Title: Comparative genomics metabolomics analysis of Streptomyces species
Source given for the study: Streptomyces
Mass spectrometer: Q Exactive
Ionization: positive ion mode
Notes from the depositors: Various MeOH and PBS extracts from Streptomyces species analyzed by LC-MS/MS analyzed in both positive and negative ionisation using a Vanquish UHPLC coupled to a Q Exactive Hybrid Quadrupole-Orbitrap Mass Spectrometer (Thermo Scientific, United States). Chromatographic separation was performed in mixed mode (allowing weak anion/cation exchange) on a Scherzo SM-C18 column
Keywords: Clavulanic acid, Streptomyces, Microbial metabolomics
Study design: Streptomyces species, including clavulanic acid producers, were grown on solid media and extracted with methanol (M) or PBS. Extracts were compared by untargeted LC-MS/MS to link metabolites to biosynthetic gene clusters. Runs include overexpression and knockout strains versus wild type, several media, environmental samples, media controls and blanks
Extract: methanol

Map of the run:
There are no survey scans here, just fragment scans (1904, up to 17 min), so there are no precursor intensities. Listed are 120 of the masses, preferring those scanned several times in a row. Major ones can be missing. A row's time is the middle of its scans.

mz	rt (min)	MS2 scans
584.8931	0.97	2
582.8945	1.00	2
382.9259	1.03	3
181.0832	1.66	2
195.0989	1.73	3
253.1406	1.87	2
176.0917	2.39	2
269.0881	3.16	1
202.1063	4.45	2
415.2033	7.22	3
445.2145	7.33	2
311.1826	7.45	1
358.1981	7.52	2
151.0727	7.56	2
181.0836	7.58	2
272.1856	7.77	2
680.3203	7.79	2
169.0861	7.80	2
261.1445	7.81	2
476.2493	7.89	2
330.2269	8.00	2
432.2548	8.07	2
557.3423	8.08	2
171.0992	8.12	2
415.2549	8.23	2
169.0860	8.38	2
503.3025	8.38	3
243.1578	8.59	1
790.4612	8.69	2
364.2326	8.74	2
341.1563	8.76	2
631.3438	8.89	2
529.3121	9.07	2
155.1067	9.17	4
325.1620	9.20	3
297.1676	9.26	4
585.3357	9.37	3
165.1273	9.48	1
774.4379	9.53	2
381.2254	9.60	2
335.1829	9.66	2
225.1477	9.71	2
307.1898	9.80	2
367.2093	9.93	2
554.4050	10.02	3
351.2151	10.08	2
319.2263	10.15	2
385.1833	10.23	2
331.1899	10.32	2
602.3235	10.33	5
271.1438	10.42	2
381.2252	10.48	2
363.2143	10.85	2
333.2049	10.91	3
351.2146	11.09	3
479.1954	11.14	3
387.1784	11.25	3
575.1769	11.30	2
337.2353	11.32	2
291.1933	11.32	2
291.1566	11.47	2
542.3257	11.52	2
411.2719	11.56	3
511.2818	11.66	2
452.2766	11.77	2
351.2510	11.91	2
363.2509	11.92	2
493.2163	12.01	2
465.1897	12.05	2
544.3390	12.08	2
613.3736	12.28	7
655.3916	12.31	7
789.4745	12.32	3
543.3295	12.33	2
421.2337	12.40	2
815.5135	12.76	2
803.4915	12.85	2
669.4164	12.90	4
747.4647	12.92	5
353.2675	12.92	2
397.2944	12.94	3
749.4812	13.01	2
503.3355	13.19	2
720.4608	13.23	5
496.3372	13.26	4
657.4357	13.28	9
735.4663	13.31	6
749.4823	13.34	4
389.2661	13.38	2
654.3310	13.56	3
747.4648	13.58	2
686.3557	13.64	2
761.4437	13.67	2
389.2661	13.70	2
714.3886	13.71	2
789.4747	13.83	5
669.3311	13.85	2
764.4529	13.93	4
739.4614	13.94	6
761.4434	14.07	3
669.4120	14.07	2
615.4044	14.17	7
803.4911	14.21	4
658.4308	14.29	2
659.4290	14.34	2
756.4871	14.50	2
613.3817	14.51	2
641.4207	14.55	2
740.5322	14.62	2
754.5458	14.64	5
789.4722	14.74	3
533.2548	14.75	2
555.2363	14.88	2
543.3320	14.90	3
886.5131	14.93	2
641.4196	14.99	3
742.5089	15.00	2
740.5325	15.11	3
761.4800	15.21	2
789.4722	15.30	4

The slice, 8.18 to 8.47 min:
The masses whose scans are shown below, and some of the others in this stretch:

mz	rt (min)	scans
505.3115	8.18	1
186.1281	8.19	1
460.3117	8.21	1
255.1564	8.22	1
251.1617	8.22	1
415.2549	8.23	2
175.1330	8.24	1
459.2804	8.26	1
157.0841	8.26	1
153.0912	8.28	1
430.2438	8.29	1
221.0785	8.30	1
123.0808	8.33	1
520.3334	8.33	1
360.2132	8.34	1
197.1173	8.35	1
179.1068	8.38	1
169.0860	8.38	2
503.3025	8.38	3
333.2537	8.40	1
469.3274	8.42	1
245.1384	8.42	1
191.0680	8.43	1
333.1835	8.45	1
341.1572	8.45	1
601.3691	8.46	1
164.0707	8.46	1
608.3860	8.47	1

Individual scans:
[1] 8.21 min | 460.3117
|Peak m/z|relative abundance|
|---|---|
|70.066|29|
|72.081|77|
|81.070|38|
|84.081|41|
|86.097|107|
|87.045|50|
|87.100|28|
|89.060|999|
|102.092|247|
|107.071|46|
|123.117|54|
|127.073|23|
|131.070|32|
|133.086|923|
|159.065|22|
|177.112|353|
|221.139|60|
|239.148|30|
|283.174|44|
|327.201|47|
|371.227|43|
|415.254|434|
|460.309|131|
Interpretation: Ion formula probably C20H46NO10+. Likely class: Organooxygen compounds.
Annotated peaks: 87.045: C4H7O2+; 89.060: C4H9O2+; 107.071: C4H11O3+; 123.117: C9H15+; 133.086: C6H13O3+; 177.112: C8H17O4+; 221.139: C10H21O5+; 327.201: C14H31O8+; 371.227: C16H35O9+; 415.254: C18H39O10+; 460.309: C20H46NO10+ (precursor)

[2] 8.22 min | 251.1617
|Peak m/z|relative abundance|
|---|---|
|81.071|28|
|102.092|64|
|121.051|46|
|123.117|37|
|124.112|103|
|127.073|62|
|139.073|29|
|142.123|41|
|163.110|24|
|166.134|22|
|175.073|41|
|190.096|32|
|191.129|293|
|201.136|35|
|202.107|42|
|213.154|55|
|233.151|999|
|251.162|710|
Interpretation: Losses from the precursor: H2O to 233.151. Low-mass fragments fit 102.092 C5H12NO+.

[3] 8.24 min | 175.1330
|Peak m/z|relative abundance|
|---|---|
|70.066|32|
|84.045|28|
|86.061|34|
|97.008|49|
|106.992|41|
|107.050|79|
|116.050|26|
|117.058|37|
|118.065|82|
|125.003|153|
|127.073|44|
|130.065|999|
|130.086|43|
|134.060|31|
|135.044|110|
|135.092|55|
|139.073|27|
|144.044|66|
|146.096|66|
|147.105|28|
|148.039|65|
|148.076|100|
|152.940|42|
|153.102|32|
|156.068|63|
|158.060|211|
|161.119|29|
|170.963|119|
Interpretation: Not annotated.

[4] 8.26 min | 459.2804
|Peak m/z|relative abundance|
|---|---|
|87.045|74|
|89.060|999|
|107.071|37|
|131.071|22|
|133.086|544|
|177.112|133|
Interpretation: Best structure, with high confidence: decaethylene glycol, OCCOCCOCCOCCOCCOCCOCCOCCOCCOCCO (C20H42O11, [M+H]+). Likely class: Organooxygen compounds.
Candidates for C20H42O11 [M+H]+, with the chance of each: decaethylene glycol, OCCOCCOCCOCCOCCOCCOCCOCCOCCOCCO, p=0.92; none of these, p=0.08
Annotated peaks: 87.045: C4H7O2+; 89.060: C4H9O2+ from *CCOCCO; 133.086: C6H13O3+ from *CCOCCOCCO; 177.112: C8H17O4+ from *CCOCCOCCOCCO

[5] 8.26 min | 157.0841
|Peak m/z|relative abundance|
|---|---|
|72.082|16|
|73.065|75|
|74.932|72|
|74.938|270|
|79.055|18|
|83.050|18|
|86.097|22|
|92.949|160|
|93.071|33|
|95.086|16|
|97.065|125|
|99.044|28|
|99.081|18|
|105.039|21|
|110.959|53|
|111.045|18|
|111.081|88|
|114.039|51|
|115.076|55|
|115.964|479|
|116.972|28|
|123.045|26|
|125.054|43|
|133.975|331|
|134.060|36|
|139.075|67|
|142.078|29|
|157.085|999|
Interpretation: Low-mass fragments fit 115.076 C6H11O2+, 99.044 C5H7O2+, 73.065 C4H9O+.

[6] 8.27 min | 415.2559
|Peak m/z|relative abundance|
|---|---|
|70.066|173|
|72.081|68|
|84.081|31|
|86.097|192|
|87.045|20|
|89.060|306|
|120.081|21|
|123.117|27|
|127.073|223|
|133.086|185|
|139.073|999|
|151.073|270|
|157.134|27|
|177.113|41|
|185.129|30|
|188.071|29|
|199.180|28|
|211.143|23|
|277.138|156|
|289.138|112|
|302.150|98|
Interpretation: Low-mass fragments fit 133.086 C6H13O3+, 89.060 C4H9O2+, 86.097 C5H12N+, 72.081 C4H10N+. Possible markers: 133.086 (polyethylene glycol unit), 89.060 (polyethylene glycol unit), 86.097 (leucine or isoleucine immonium).

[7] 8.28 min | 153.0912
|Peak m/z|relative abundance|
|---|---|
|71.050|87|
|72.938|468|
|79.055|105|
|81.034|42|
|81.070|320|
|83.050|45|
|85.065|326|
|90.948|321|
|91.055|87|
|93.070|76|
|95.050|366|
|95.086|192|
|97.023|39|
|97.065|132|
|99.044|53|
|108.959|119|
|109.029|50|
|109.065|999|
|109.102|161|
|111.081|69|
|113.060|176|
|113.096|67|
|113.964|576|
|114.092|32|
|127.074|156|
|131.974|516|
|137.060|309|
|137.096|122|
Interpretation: The ion is C9H13O2+.
Annotated peaks: 71.050: C4H7O+; 79.055: C6H7+; 81.034: C5H5O+; 81.070: C6H9+; 83.050: C5H7O+; 85.065: C5H9O+; 91.055: C7H7+; 93.070: C7H9+; 95.050: C6H7O+; 95.086: C7H11+; 97.065: C6H9O+; 99.044: C5H7O2+; 109.029: C6H5O2+; 109.065: C7H9O+; 109.102: C8H13+; 111.081: C7H11O+; 113.060: C6H9O2+; 137.060: C8H9O2+

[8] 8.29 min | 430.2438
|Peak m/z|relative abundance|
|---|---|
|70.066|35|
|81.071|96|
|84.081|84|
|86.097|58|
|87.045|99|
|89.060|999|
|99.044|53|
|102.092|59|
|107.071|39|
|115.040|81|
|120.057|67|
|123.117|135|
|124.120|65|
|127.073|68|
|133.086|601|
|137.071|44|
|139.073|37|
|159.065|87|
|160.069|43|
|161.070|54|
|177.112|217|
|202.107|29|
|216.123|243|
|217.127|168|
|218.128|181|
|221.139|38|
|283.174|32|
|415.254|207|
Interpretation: Ion formula probably C21H36NO8+. This scan alone may not settle the call.
Annotated peaks: 81.071: C6H9+; 84.081: C5H10N+; 86.097: C5H12N+; 87.045: C4H7O2+; 89.060: C4H9O2+; 99.044: C5H7O2+; 102.092: C5H12NO+; 115.040: C5H7O3+; 123.117: C9H15+; 133.086: C6H13O3+; 159.065: C7H11O4+; 177.112: C8H17O4+; 216.123: C10H18NO4+

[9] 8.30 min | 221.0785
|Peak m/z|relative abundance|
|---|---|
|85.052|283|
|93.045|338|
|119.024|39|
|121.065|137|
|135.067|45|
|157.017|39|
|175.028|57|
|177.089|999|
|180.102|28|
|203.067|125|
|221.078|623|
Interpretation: Ion formula probably C10H14NaO4+. Another ion of the same compound would help confirm this.
Annotated peaks: 121.065: C8H9O+; 177.089: C9H14NaO2+; 203.067: C10H12NaO3+; 221.078: C10H14NaO4+ (precursor)

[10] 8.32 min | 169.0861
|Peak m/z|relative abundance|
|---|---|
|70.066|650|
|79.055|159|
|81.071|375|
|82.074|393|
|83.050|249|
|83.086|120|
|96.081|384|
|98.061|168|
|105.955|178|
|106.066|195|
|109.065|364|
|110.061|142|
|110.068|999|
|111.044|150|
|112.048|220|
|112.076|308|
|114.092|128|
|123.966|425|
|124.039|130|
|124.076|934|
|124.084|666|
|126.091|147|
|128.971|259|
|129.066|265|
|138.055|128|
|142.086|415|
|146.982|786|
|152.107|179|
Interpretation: Losses from the precursor: C2H4O2 to 109.065, C3H2O3 to 83.086. Low-mass fragments fit 138.055 C7H8NO2+, 129.066 C5H9N2O2+, 124.076 C7H10NO+, 124.039 C6H6NO2+, 112.076 C6H10NO+, 111.044 C6H7O2+, 110.061 C6H8NO+, 109.065 C7H9O+, 106.066 C7H8N+, 98.061 C5H8NO+, 96.081 C6H10N+, 83.086 C6H11+, 83.050 C5H7O+, 81.071 C6H9+, 79.055 C6H7+.

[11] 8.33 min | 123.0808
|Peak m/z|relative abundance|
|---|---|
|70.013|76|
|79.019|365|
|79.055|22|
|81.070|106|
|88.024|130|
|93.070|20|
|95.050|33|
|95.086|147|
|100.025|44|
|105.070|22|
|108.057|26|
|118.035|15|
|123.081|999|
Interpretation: Likely formula C8H10O ([M+H]+, ion C8H11O+).
Candidates for C8H10O [M+H]+, with the chance of each: 4-Ethylphenol, CCc1ccc(O)cc1, p=0.03; 1-Phenylethanol, CC(O)c1ccccc1, p=0.03; 2-Methylbenzyl alcohol, Cc1ccccc1CO, p=0.03; 2,6-Xylenol, Cc1cccc(C)c1O, p=0.03; none of these, p=0.88
Annotated peaks: 79.019: C5H3O+; 79.055: C6H7+; 81.070: C6H9+; 93.070: C7H9+; 95.050: C6H7O+; 95.086: C7H11+; 105.070: C8H9+; 123.081: C8H11O+ (precursor)

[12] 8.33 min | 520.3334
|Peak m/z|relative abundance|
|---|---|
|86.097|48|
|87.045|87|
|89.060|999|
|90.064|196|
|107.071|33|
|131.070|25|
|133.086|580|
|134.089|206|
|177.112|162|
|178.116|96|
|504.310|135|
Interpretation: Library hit: undecaethylene glycol; C22H46O12; [M+NH4]+; C(COCCOCCOCCOCCO)OCCOCCOCCOCCOCCOCCO. Isomers are not excluded. Compound class: Organic oxygen compounds > Organooxygen compounds.
Annotated peaks: 87.045: C4H7O2+; 89.060: C4H9O2+ from *CCOCCO; 131.070: C6H11O3+; 133.086: C6H13O3+ from *CCOCCOCCO; 177.112: C8H17O4+ from *CCOCCOCCOCCO

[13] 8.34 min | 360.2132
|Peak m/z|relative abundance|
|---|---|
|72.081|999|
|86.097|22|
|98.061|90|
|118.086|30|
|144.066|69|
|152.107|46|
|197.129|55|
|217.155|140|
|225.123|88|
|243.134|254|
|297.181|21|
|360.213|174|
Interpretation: [M+H]+ of C16H29N3O6; a weak lead is CC(C)C(NC(=O)C(NC(=O)CCCC(N)C(=O)O)C(C)C)C(=O)O or something close to it. Likely class: Carboxylic acids and derivatives.
Candidates for C16H29N3O6 [M+H]+, with the chance of each: CC(C)C(NC(=O)C(NC(=O)CCCC(N)C(=O)O)C(C)C)C(=O)O, p=0.39; none of these, p=0.61
Annotated peaks: 72.081: C4H10N+; 98.061: C5H8NO+; 144.066: C6H10NO3+; 152.107: C9H14NO+; 197.129: C10H17N2O2+; 217.155: C10H21N2O3+; 225.123: C11H17N2O3+; 243.134: C11H19N2O4+; 360.213: C16H30N3O6+ (precursor)

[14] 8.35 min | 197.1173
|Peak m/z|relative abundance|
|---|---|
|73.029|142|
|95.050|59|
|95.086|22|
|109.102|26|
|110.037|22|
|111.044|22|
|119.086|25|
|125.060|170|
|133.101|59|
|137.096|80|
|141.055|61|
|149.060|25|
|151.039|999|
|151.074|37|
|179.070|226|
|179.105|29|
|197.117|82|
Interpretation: The ion is C11H17O3+. Much of the strong signal is not assigned to this ion.

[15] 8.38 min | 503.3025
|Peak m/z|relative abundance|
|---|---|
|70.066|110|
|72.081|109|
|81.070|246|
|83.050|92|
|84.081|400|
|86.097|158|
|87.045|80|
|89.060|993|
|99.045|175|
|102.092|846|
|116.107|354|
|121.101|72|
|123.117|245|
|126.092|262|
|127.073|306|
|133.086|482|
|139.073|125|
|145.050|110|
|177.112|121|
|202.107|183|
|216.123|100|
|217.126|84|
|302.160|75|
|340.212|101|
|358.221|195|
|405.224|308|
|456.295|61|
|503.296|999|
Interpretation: Low-mass fragments fit 133.086 C6H13O3+, 126.092 C7H12NO+, 123.117 C9H15+, 121.101 C9H13+, 116.107 C6H14NO+, 102.092 C5H12NO+, 99.045 C5H7O2+, 89.060 C4H9O2+, 87.045 C4H7O2+, 86.097 C5H12N+, 84.081 C5H10N+, 83.050 C5H7O+, 81.070 C6H9+, 72.081 C4H10N+. Possible markers: 133.086 (polyethylene glycol unit), 89.060 (polyethylene glycol unit), 86.097 (leucine or isoleucine immonium).

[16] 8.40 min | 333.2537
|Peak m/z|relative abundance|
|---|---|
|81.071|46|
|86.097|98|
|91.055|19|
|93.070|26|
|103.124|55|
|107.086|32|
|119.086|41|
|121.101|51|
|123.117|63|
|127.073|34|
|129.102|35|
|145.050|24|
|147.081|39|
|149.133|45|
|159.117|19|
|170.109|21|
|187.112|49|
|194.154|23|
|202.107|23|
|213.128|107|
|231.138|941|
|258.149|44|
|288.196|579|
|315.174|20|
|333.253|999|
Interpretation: Losses from the precursor: C2H7N to 288.196. Formula candidates: C20H33N2O2+, score 0.63. If right, neutral C20H32N2O2, [M+H]+. Under C20H33N2O2+: fragments: 288.196 C18H26NO2+, 231.138 C15H19O2+, 187.112 C13H15O+, 149.133 C11H17+, 147.081 C10H11O+, 123.117 C9H15+, 121.101 C9H13+, 119.086 C9H11+, 103.124 C5H15N2+, 86.097 C5H12N+, 81.071 C6H9+.

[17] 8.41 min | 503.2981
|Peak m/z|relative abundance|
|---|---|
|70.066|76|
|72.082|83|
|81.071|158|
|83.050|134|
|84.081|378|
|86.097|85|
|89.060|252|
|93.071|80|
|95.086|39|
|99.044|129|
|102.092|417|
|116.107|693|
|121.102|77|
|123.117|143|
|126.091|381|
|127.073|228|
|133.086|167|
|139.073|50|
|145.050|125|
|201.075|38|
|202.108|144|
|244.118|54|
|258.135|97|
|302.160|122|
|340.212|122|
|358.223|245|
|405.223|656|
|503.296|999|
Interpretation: Low-mass fragments fit 145.050 C6H9O4+, 133.086 C6H13O3+, 126.091 C7H12NO+, 123.117 C9H15+, 121.102 C9H13+, 116.107 C6H14NO+, 102.092 C5H12NO+, 99.044 C5H7O2+, 93.071 C7H9+, 89.060 C4H9O2+, 84.081 C5H10N+, 83.050 C5H7O+, 81.071 C6H9+. Possible markers: 133.086 (polyethylene glycol unit), 89.060 (polyethylene glycol unit), 84.081 (lysine or pipecolate immonium).

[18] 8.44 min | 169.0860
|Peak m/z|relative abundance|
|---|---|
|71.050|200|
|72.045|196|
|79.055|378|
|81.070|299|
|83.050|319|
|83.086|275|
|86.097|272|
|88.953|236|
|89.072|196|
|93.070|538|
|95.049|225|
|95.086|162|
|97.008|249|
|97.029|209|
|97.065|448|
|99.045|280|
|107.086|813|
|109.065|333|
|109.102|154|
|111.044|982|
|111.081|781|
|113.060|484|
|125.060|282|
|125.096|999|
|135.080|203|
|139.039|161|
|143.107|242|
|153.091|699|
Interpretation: Formula C9H12O3 ([M+H]+), rings plus double bonds: 4. No structure assigned.
Annotated peaks: 71.050: C4H7O+; 79.055: C6H7+; 81.070: C6H9+; 83.050: C5H7O+; 83.086: C6H11+; 93.070: C7H9+; 95.049: C6H7O+; 95.086: C7H11+; 97.029: C5H5O2+; 97.065: C6H9O+; 99.045: C5H7O2+; 107.086: C8H11+; 109.065: C7H9O+; 111.044: C6H7O2+; 111.081: C7H11O+; 113.060: C6H9O2+; 125.060: C7H9O2+; 125.096: C8H13O+; 139.039: C7H7O3+

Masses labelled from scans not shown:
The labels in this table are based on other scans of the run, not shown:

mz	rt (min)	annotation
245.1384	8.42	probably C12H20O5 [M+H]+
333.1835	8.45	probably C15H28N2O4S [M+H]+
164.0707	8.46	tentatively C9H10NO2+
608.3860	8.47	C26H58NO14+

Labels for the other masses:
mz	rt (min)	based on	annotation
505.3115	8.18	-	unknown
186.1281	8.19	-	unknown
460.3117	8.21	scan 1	tentatively C20H46NO10+
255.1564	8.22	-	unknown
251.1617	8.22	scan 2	unknown
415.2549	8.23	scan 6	unknown
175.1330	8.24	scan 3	unknown
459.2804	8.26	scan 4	decaethylene glycol, C20H42O11 [M+H]+, usually a lab contaminant
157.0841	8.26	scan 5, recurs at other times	unknown (perhaps background, or a peak's tail)
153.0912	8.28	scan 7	C9H13O2+
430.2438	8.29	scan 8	tentatively C21H36NO8+
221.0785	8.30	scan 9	tentatively C10H14NaO4+
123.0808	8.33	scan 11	probably C8H10O [M+H]+
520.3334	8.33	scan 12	putatively undecaethylene glycol, C22H46O12 [M+NH4]+, usually a lab contaminant
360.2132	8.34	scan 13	tentatively CC(C)C(NC(=O)C(NC(=O)CCCC(N)C(=O)O)C(C)C)C(=O)O or an isomer, C16H29N3O6 [M+H]+
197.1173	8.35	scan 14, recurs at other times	probably C11H17O3+ (the spectrum may be mixed) (perhaps background, or a peak's tail)
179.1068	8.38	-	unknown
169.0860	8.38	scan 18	probably C9H12O3 [M+H]+
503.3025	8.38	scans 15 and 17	unknown
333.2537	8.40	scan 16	unknown
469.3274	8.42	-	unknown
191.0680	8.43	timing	probably [M+Na]+ of the molecule that gives 169.0860 (C9H12O3)
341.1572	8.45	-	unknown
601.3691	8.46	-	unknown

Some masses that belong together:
- At 8.38 min, 2 masses probably come from one molecule, C9H12O3: 169.0860 [M+H]+ and 191.0680 [M+Na]+.